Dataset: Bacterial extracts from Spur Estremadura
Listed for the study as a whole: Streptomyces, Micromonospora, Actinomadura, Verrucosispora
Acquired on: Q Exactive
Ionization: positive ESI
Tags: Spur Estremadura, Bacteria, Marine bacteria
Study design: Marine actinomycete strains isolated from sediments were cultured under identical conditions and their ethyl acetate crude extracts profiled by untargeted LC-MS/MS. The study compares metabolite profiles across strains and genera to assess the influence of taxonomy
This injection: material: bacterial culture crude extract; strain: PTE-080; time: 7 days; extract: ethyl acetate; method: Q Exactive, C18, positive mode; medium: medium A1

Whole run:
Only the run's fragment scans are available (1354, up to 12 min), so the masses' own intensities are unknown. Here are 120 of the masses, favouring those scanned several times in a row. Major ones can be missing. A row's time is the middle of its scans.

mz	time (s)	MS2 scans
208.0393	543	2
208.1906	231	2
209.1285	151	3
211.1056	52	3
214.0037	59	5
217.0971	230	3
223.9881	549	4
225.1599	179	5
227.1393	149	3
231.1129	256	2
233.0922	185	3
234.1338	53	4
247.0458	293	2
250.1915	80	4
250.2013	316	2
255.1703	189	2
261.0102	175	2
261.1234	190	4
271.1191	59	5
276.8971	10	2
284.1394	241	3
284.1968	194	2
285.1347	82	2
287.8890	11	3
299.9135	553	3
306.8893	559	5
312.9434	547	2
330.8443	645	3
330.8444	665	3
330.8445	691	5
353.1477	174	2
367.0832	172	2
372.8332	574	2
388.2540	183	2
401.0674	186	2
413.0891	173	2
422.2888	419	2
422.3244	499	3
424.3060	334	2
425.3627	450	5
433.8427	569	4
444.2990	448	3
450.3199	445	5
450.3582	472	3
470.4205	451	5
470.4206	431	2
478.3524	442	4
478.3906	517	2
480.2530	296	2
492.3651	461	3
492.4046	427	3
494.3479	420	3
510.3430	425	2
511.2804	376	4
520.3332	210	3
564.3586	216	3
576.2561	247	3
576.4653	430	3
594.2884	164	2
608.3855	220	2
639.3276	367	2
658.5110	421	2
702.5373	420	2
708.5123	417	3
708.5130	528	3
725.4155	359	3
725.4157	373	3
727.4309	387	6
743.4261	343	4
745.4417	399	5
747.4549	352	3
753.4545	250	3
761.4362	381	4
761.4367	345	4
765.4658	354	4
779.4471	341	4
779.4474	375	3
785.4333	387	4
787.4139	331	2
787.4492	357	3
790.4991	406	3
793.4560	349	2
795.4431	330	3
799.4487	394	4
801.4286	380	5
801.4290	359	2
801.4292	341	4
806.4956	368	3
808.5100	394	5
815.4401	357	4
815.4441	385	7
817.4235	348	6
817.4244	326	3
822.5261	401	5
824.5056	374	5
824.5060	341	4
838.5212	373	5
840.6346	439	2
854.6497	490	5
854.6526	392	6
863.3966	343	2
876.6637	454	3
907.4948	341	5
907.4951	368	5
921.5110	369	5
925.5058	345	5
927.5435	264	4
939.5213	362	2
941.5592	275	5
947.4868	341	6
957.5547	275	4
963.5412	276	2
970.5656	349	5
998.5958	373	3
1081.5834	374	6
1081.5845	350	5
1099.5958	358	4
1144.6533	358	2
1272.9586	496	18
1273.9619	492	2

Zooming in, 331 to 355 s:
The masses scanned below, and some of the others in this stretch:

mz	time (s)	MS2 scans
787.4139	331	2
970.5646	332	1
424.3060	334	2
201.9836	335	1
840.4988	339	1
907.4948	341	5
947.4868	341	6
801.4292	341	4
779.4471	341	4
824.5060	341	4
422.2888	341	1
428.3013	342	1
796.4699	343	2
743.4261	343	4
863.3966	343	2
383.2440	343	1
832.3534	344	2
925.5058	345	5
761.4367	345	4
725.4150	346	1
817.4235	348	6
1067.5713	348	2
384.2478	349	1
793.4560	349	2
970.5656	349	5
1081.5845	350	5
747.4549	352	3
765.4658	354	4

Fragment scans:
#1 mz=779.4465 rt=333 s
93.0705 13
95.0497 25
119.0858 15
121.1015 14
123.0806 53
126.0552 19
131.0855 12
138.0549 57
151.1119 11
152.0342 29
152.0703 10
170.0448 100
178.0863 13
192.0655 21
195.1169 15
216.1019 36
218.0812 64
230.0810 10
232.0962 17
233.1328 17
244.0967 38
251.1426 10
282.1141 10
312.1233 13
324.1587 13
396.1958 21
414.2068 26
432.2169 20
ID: [M+H]+ of C44H62N2O10; probably Factumycin, CC=CC=CC1OC(O)(C(CC)C(=O)NCC=CC=C(C)C(OC)C(C)C(O)C(O)C=CC=CC=CC=C(C)C(=O)c2c(O)ccn(C)c2=O)CC(O)C1(C)C or a near isomer. Class: Organooxygen compounds.
Ranked candidates for C44H62N2O10 [M+H]+: 0.47 Factumycin, CC=CC=CC1OC(O)(C(CC)C(=O)NCC=CC=C(C)C(OC)C(C)C(O)C(O)C=CC=CC=CC=C(C)C(=O)c2c(O)ccn(C)c2=O)CC(O)C1(C)C; 0.53 none of these
Annotated peaks: 93.0705 C7H9+; 95.0497 C6H7O+; 119.0858 C9H11+; 121.1015 C9H13+; 123.0806 C8H11O+; 126.0552 C6H8NO2+; 131.0855 C10H11+; 138.0549 C7H8NO2+; 151.1119 C10H15O+; 152.0342 C7H6NO3+; 152.0703 C8H10NO2+; 170.0448 C7H8NO4+; 178.0863 C10H12NO2+; 192.0655 C10H10NO3+; 195.1169 C15H15+; 216.1019 C13H14NO2+; 218.0812 C12H12NO3+; 230.0810 C13H12NO3+; 232.0962 C13H14NO3+; 233.1328 C18H17+; 244.0967 C14H14NO3+; 251.1426 C18H19O+; 282.1141 C17H16NO3+; 312.1233 C18H18NO4+; 324.1587 C20H22NO3+; 396.1958 C27H26NO2+; 414.2068 C27H28NO3+; 432.2169 C27H30NO4+

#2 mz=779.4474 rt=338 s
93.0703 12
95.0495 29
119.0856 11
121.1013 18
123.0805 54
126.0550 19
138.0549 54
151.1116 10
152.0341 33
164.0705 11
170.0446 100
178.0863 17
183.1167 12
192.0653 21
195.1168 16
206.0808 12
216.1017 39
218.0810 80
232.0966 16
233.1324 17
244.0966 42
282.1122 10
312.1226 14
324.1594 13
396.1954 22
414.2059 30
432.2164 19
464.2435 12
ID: [M+H]+ of C44H62N2O10; probably Factumycin, CC=CC=CC1OC(O)(C(CC)C(=O)NCC=CC=C(C)C(OC)C(C)C(O)C(O)C=CC=CC=CC=C(C)C(=O)c2c(O)ccn(C)c2=O)CC(O)C1(C)C or a near isomer. Class: Organooxygen compounds.
Ranked candidates for C44H62N2O10 [M+H]+: 0.47 Factumycin, CC=CC=CC1OC(O)(C(CC)C(=O)NCC=CC=C(C)C(OC)C(C)C(O)C(O)C=CC=CC=CC=C(C)C(=O)c2c(O)ccn(C)c2=O)CC(O)C1(C)C; 0.53 none of these
Annotated peaks: 93.0703 C7H9+; 95.0495 C6H7O+; 119.0856 C9H11+; 121.1013 C9H13+; 123.0805 C8H11O+; 126.0550 C6H8NO2+; 138.0549 C7H8NO2+; 151.1116 C10H15O+; 152.0341 C7H6NO3+; 164.0705 C9H10NO2+; 170.0446 C7H8NO4+; 178.0863 C10H12NO2+; 183.1167 C14H15+; 192.0653 C10H10NO3+; 195.1168 C15H15+; 206.0808 C11H12NO3+; 216.1017 C13H14NO2+; 218.0810 C12H12NO3+; 232.0966 C13H14NO3+; 233.1324 C18H17+; 244.0966 C14H14NO3+; 282.1122 C17H16NO3+; 312.1226 C18H18NO4+; 324.1594 C20H22NO3+; 396.1954 C27H26NO2+; 414.2059 C27H28NO3+; 432.2164 C27H30NO4+; 464.2435 C28H34NO5+

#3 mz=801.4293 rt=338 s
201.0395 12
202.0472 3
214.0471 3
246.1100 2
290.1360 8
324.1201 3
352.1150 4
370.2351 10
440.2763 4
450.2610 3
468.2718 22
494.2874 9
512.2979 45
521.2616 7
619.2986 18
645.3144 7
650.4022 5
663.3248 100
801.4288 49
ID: Comes out with scan 1, and the two masses fit one molecule, C44H62N2O10, as [M+H]+ there and [M+Na]+ here. [M+Na]+ of C44H62N2O10; probably Factumycin, CC=CC=CC1OC(O)(C(CC)C(=O)NCC=CC=C(C)C(OC)C(C)C(O)C(O)C=CC=CC=CC=C(C)C(=O)c2c(O)ccn(C)c2=O)CC(O)C1(C)C or a near isomer. Class: Organooxygen compounds.
Ranked candidates for C44H62N2O10 [M+Na]+: 0.26 Factumycin, CC=CC=CC1OC(O)(C(CC)C(=O)NCC=CC=C(C)C(OC)C(C)C(O)C(O)C=CC=CC=CC=C(C)C(=O)c2c(O)ccn(C)c2=O)CC(O)C1(C)C; 0.74 none of these
Annotated peaks: 201.0395 C8H9O6+; 290.1360 C14H21NNaO4+; 352.1150 C18H19NNaO5+; 370.2351 C21H33NNaO3+; 468.2718 C26H39NNaO5+; 494.2874 C28H41NNaO5+; 512.2979 C28H43NNaO6+; 521.2616 C28H38N2NaO6+; 619.2986 C33H44N2NaO8+; 650.4022 C37H57NNaO7+; 663.3248 C35H48N2NaO9+; 801.4288 C44H62N2NaO10+ (precursor)

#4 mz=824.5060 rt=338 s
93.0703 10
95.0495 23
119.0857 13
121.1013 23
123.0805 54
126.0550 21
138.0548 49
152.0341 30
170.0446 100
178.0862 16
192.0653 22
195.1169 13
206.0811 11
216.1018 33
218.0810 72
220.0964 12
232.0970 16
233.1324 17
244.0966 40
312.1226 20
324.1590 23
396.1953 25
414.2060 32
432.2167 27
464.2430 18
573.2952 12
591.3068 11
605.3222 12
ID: Low-mass fragments fit 126.0550 C6H8NO2+, 123.0805 C8H11O+, 121.1013 C9H13+, 119.0857 C9H11+, 95.0495 C6H7O+, 93.0703 C7H9+.

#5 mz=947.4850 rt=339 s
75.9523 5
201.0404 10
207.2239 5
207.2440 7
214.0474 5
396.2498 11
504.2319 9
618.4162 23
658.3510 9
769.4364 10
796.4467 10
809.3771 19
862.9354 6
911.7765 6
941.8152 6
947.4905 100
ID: Tentative composition C50H72N2NaO14+. A better scan would help confirm this.
Annotated peaks: 201.0404 C8H9O6+; 214.0474 C10H9NNaO3+; 396.2498 C23H35NNaO3+; 809.3771 C44H57O14+; 947.4905 C50H72N2NaO14+ (precursor)

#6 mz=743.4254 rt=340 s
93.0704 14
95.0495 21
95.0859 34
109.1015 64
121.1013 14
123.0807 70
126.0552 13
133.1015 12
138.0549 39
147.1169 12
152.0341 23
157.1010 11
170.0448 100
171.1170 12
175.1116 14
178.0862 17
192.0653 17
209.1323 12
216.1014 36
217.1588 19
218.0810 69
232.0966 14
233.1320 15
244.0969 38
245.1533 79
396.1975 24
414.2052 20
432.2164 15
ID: Comes out with scan 1, and together they fit one molecule, C44H62N2O10, as [M+H]+ there and [M+H-2H2O]+ here. So this ion is probably C44H59N2O8+.
Annotated peaks: 93.0704 C7H9+; 95.0495 C6H7O+; 95.0859 C7H11+; 109.1015 C8H13+; 121.1013 C9H13+; 123.0807 C8H11O+; 126.0552 C6H8NO2+; 133.1015 C10H13+; 138.0549 C7H8NO2+; 147.1169 C11H15+; 152.0341 C7H6NO3+; 157.1010 C12H13+; 170.0448 C7H8NO4+; 171.1170 C13H15+; 175.1116 C12H15O+; 178.0862 C10H12NO2+; 192.0653 C10H10NO3+; 209.1323 C16H17+; 216.1014 C13H14NO2+; 217.1588 C15H21O+; 218.0810 C12H12NO3+; 232.0966 C13H14NO3+; 233.1320 C18H17+; 244.0969 C14H14NO3+; 245.1533 C16H21O2+; 396.1975 C27H26NO2+; 414.2052 C27H28NO3+; 432.2164 C27H30NO4+

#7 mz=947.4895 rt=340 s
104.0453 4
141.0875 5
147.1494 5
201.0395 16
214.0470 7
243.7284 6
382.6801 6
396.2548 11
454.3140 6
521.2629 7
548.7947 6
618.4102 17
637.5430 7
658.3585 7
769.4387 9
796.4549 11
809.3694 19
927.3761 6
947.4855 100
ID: Tentative composition C50H72N2NaO14+. A better scan would help confirm this.
Annotated peaks: 147.1494 C7H19N2O+; 201.0395 C8H9O6+; 214.0470 C10H9NNaO3+; 396.2548 C25H34NO3+; 454.3140 C23H45NNaO6+; 809.3694 C42H58NaO14+; 947.4855 C50H72N2NaO14+ (precursor)

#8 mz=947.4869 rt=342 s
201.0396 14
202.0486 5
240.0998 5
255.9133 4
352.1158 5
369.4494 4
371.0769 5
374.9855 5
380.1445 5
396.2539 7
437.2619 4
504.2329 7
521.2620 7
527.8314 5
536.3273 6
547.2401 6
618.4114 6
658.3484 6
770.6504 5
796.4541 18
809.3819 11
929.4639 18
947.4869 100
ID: Likely formula C50H72N2O14 ([M+Na]+, ion C50H72N2NaO14+). A better scan would help confirm this.
Annotated peaks: 201.0396 C8H9O6+; 202.0486 C9H9NNaO3+; 240.0998 C13H15NNaO2+; 352.1158 C18H19NNaO5+; 371.0769 C19H15O8+; 380.1445 C29H18N+; 396.2539 C25H34NO3+; 437.2619 C21H38N2NaO6+; 504.2329 C37H30NO+; 618.4114 C37H57NNaO5+; 809.3819 C41H58N2NaO13+; 947.4869 C50H72N2NaO14+ (precursor)

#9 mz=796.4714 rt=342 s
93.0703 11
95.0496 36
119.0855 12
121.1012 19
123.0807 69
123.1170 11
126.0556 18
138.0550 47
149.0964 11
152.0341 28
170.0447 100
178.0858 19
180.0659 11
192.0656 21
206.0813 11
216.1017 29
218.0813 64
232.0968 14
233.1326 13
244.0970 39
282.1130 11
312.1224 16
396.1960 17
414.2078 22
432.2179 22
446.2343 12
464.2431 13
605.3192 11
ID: Low-mass fragments fit 149.0964 C10H13O+, 138.0550 C7H8NO2+, 126.0556 C6H8NO2+, 123.1170 C9H15+, 123.0807 C8H11O+, 121.1012 C9H13+, 119.0855 C9H11+, 95.0496 C6H7O+, 93.0703 C7H9+.

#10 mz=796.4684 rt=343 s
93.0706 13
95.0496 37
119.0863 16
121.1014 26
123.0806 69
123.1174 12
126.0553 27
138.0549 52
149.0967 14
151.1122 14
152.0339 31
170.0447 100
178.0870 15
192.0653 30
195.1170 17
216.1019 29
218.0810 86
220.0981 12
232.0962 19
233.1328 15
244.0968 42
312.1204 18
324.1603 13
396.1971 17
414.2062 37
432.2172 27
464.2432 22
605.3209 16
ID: Low-mass fragments fit 151.1122 C10H15O+, 149.0967 C10H13O+, 126.0553 C6H8NO2+, 123.1174 C9H15+, 123.0806 C8H11O+, 121.1014 C9H13+, 119.0863 C9H11+, 95.0496 C6H7O+, 93.0706 C7H9+.

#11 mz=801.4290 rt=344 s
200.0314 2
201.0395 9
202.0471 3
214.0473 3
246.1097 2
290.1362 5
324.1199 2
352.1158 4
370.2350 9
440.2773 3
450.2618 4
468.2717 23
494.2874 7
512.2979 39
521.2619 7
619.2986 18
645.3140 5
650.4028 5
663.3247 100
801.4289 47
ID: Appears at about the same time as scan 1, and the two masses fit one molecule, C44H62N2O10, as [M+H]+ there and [M+Na]+ here. [M+Na]+ of C44H62N2O10; probably Factumycin, CC=CC=CC1OC(O)(C(CC)C(=O)NCC=CC=C(C)C(OC)C(C)C(O)C(O)C=CC=CC=CC=C(C)C(=O)c2c(O)ccn(C)c2=O)CC(O)C1(C)C or a near isomer. Class: Organooxygen compounds.
Ranked candidates for C44H62N2O10 [M+Na]+: 0.26 Factumycin, CC=CC=CC1OC(O)(C(CC)C(=O)NCC=CC=C(C)C(OC)C(C)C(O)C(O)C=CC=CC=CC=C(C)C(=O)c2c(O)ccn(C)c2=O)CC(O)C1(C)C; 0.74 none of these
Annotated peaks: 201.0395 C8H9O6+; 290.1362 C14H21NNaO4+; 370.2350 C21H33NNaO3+; 468.2717 C26H39NNaO5+; 494.2874 C28H41NNaO5+; 512.2979 C28H43NNaO6+; 521.2619 C28H38N2NaO6+; 619.2986 C33H44N2NaO8+; 645.3140 C35H46N2NaO8+; 663.3247 C35H48N2NaO9+; 801.4289 C44H62N2NaO10+ (precursor)

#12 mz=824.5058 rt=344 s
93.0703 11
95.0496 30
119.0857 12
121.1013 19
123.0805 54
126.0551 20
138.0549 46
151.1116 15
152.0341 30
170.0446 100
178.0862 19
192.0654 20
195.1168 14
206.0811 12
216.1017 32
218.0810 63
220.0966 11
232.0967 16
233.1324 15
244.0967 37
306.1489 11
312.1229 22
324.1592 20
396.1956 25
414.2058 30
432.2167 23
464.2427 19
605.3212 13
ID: Low-mass fragments fit 126.0551 C6H8NO2+, 123.0805 C8H11O+, 121.1013 C9H13+, 119.0857 C9H11+, 95.0496 C6H7O+, 93.0703 C7H9+.

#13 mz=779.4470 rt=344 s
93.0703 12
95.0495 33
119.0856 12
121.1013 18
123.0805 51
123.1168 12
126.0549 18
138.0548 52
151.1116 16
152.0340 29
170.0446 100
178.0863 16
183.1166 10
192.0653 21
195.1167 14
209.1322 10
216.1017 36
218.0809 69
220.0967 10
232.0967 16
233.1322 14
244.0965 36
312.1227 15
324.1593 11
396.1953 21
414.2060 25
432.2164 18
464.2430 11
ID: [M+H]+ of C44H62N2O10; probably Factumycin, CC=CC=CC1OC(O)(C(CC)C(=O)NCC=CC=C(C)C(OC)C(C)C(O)C(O)C=CC=CC=CC=C(C)C(=O)c2c(O)ccn(C)c2=O)CC(O)C1(C)C or a near isomer. Class: Organooxygen compounds.
Ranked candidates for C44H62N2O10 [M+H]+: 0.47 Factumycin, CC=CC=CC1OC(O)(C(CC)C(=O)NCC=CC=C(C)C(OC)C(C)C(O)C(O)C=CC=CC=CC=C(C)C(=O)c2c(O)ccn(C)c2=O)CC(O)C1(C)C; 0.53 none of these
Annotated peaks: 93.0703 C7H9+; 95.0495 C6H7O+; 119.0856 C9H11+; 121.1013 C9H13+; 123.0805 C8H11O+; 123.1168 C9H15+; 126.0549 C6H8NO2+; 138.0548 C7H8NO2+; 151.1116 C10H15O+; 152.0340 C7H6NO3+; 170.0446 C7H8NO4+; 178.0863 C10H12NO2+; 183.1166 C14H15+; 192.0653 C10H10NO3+; 195.1167 C15H15+; 209.1322 C16H17+; 216.1017 C13H14NO2+; 218.0809 C12H12NO3+; 220.0967 C12H14NO3+; 232.0967 C13H14NO3+; 233.1322 C18H17+; 244.0965 C14H14NO3+; 312.1227 C18H18NO4+; 324.1593 C20H22NO3+; 396.1953 C27H26NO2+; 414.2060 C27H28NO3+; 432.2164 C27H30NO4+; 464.2430 C28H34NO5+

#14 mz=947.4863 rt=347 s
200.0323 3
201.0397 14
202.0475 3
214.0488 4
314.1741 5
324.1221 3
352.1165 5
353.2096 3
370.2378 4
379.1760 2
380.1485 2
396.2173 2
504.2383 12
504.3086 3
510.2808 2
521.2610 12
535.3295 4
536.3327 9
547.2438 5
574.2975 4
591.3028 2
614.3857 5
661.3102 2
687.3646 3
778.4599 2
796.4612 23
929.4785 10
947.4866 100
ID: Likely formula C50H72N2O14 ([M+Na]+, ion C50H72N2NaO14+).
Annotated peaks: 200.0323 C9H7NNaO3+; 201.0397 C8H9O6+; 202.0475 C9H9NNaO3+; 353.2096 C21H30NaO3+; 370.2378 C23H32NO3+; 379.1760 C20H27O7+; 396.2173 C24H30NO4+; 504.3086 C30H43NNaO4+; 574.2975 C29H45NNaO9+; 929.4785 C50H70N2NaO13+; 947.4866 C50H72N2NaO14+ (precursor)

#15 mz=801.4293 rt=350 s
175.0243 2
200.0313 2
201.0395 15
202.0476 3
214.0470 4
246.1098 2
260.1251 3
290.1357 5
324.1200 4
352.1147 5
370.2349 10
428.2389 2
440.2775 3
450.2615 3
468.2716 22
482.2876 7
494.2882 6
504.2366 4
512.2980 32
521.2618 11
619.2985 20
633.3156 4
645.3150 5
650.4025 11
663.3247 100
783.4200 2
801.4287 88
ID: This mass peaks at the same time as that of scan 1, and together they fit one molecule, C44H62N2O10, as [M+H]+ there and [M+Na]+ here. [M+Na]+ of C44H62N2O10; probably Factumycin, CC=CC=CC1OC(O)(C(CC)C(=O)NCC=CC=C(C)C(OC)C(C)C(O)C(O)C=CC=CC=CC=C(C)C(=O)c2c(O)ccn(C)c2=O)CC(O)C1(C)C or a near isomer. Class: Organooxygen compounds.
Ranked candidates for C44H62N2O10 [M+Na]+: 0.27 Factumycin, CC=CC=CC1OC(O)(C(CC)C(=O)NCC=CC=C(C)C(OC)C(C)C(O)C(O)C=CC=CC=CC=C(C)C(=O)c2c(O)ccn(C)c2=O)CC(O)C1(C)C; 0.73 none of these
Annotated peaks: 201.0395 C8H9O6+; 290.1357 C14H21NNaO4+; 324.1200 C17H19NNaO4+; 352.1147 C18H19NNaO5+; 370.2349 C21H33NNaO3+; 468.2716 C26H39NNaO5+; 482.2876 C27H41NNaO5+; 512.2980 C28H43NNaO6+; 521.2618 C28H38N2NaO6+; 619.2985 C33H44N2NaO8+; 663.3247 C35H48N2NaO9+; 801.4287 C44H62N2NaO10+ (precursor)

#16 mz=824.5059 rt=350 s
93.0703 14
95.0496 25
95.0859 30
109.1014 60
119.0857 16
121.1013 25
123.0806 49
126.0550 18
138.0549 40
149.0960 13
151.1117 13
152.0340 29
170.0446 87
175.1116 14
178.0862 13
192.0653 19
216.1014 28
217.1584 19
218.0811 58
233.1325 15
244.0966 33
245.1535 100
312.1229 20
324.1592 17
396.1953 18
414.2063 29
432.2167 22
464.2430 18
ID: Low-mass fragments fit 126.0550 C6H8NO2+, 123.0806 C8H11O+, 121.1013 C9H13+, 119.0857 C9H11+, 109.1014 C8H13+, 95.0859 C7H11+, 95.0496 C6H7O+, 93.0703 C7H9+.

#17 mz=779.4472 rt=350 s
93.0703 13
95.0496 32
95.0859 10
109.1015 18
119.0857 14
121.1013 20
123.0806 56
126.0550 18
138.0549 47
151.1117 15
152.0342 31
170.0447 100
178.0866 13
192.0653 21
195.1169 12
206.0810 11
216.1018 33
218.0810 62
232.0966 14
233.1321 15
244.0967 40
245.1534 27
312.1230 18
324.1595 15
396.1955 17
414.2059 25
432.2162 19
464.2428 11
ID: [M+H]+ of C44H62N2O10; probably Factumycin, CC=CC=CC1OC(O)(C(CC)C(=O)NCC=CC=C(C)C(OC)C(C)C(O)C(O)C=CC=CC=CC=C(C)C(=O)c2c(O)ccn(C)c2=O)CC(O)C1(C)C or a near isomer.
Ranked candidates for C44H62N2O10 [M+H]+: 0.47 Factumycin, CC=CC=CC1OC(O)(C(CC)C(=O)NCC=CC=C(C)C(OC)C(C)C(O)C(O)C=CC=CC=CC=C(C)C(=O)c2c(O)ccn(C)c2=O)CC(O)C1(C)C; 0.53 none of these
Annotated peaks: 93.0703 C7H9+; 95.0496 C6H7O+; 95.0859 C7H11+; 109.1015 C8H13+; 119.0857 C9H11+; 121.1013 C9H13+; 123.0806 C8H11O+; 126.0550 C6H8NO2+; 138.0549 C7H8NO2+; 151.1117 C10H15O+; 152.0342 C7H6NO3+; 170.0447 C7H8NO4+; 178.0866 C10H12NO2+; 192.0653 C10H10NO3+; 195.1169 C15H15+; 206.0810 C11H12NO3+; 216.1018 C13H14NO2+; 218.0810 C12H12NO3+; 232.0966 C13H14NO3+; 233.1321 C18H17+; 244.0967 C14H14NO3+; 245.1534 C16H21O2+; 312.1230 C18H18NO4+; 324.1595 C20H22NO3+; 396.1955 C27H26NO2+; 414.2059 C27H28NO3+; 432.2162 C27H30NO4+; 464.2428 C28H34NO5+

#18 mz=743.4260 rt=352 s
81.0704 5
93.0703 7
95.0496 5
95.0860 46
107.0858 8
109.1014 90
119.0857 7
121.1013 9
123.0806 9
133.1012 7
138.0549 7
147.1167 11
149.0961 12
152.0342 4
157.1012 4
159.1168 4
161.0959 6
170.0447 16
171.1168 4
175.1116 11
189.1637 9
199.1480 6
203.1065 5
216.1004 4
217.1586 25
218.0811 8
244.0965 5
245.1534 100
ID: This mass peaks at the same time as that of scan 1, and the two masses fit one molecule, C44H62N2O10, as [M+H]+ there and [M+H-2H2O]+ here. The ion is then C44H59N2O8+.
Annotated peaks: 81.0704 C6H9+; 93.0703 C7H9+; 95.0496 C6H7O+; 95.0860 C7H11+; 107.0858 C8H11+; 109.1014 C8H13+; 119.0857 C9H11+; 121.1013 C9H13+; 123.0806 C8H11O+; 133.1012 C10H13+; 138.0549 C7H8NO2+; 147.1167 C11H15+; 149.0961 C10H13O+; 157.1012 C12H13+; 161.0959 C11H13O+; 170.0447 C7H8NO4+; 175.1116 C12H15O+; 189.1637 C14H21+; 199.1480 C15H19+; 203.1065 C13H15O2+; 217.1586 C15H21O+; 218.0811 C12H12NO3+; 244.0965 C14H14NO3+; 245.1534 C16H21O2+

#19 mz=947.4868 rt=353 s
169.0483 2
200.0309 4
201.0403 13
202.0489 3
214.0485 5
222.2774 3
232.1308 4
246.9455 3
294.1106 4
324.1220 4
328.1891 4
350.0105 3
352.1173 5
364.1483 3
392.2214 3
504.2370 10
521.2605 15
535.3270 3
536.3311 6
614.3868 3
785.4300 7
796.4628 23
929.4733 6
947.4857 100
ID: Likely formula C50H72N2O14 ([M+Na]+, ion C50H72N2NaO14+).
Annotated peaks: 200.0309 C8H8O6+•; 201.0403 C8H9O6+; 214.0485 C10H9NNaO3+; 232.1308 C12H19NNaO2+; 246.9455 C3N2NaO10+; 294.1106 C16H17NNaO3+; 328.1891 C18H27NNaO3+; 350.0105 C12H9NNaO10+; 785.4300 C47H61O10+; 929.4733 C50H70N2NaO13+; 947.4857 C50H72N2NaO14+ (precursor)

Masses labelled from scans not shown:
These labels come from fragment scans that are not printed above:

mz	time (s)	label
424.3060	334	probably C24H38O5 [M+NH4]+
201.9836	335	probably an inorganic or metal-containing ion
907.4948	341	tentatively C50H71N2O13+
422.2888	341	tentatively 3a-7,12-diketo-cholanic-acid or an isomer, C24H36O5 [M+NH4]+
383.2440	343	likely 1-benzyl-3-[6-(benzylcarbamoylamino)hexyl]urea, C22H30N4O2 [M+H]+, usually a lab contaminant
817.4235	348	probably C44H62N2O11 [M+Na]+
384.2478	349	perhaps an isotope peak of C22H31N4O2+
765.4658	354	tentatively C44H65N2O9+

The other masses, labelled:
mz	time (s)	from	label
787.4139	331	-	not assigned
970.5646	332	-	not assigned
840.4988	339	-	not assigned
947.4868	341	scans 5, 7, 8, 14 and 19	probably C50H72N2O14 [M+Na]+
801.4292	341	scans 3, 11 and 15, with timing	probably [M+Na]+ of the molecule that gives 779.4471 (likely Factumycin or an isomer)
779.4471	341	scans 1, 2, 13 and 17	likely Factumycin or an isomer, C44H62N2O10 [M+H]+
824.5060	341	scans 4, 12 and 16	not assigned
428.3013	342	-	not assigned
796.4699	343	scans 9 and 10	not assigned
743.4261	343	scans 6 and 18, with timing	probably [M+H-2H2O]+ of the molecule that gives 779.4471 (likely Factumycin or an isomer)
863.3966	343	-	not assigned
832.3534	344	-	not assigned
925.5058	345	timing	probably [M+H]+ of the molecule that gives 947.4868 (C50H72N2O14)
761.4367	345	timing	probably [M+H-H2O]+ of the molecule that gives 779.4471 (likely Factumycin or an isomer)
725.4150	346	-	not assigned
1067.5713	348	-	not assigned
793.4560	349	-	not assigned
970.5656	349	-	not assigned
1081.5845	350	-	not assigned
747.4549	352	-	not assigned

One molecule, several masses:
- At 341 s, 2 masses probably come from one molecule, C50H72N2O14: 947.4868 [M+Na]+ and 925.5058 [M+H]+.
- At 341 s, 4 masses probably come from one molecule, likely Factumycin or an isomer (C44H62N2O10): 779.4471 [M+H]+, 801.4292 [M+Na]+, 761.4367 [M+H-H2O]+ and 743.4261 [M+H-2H2O]+.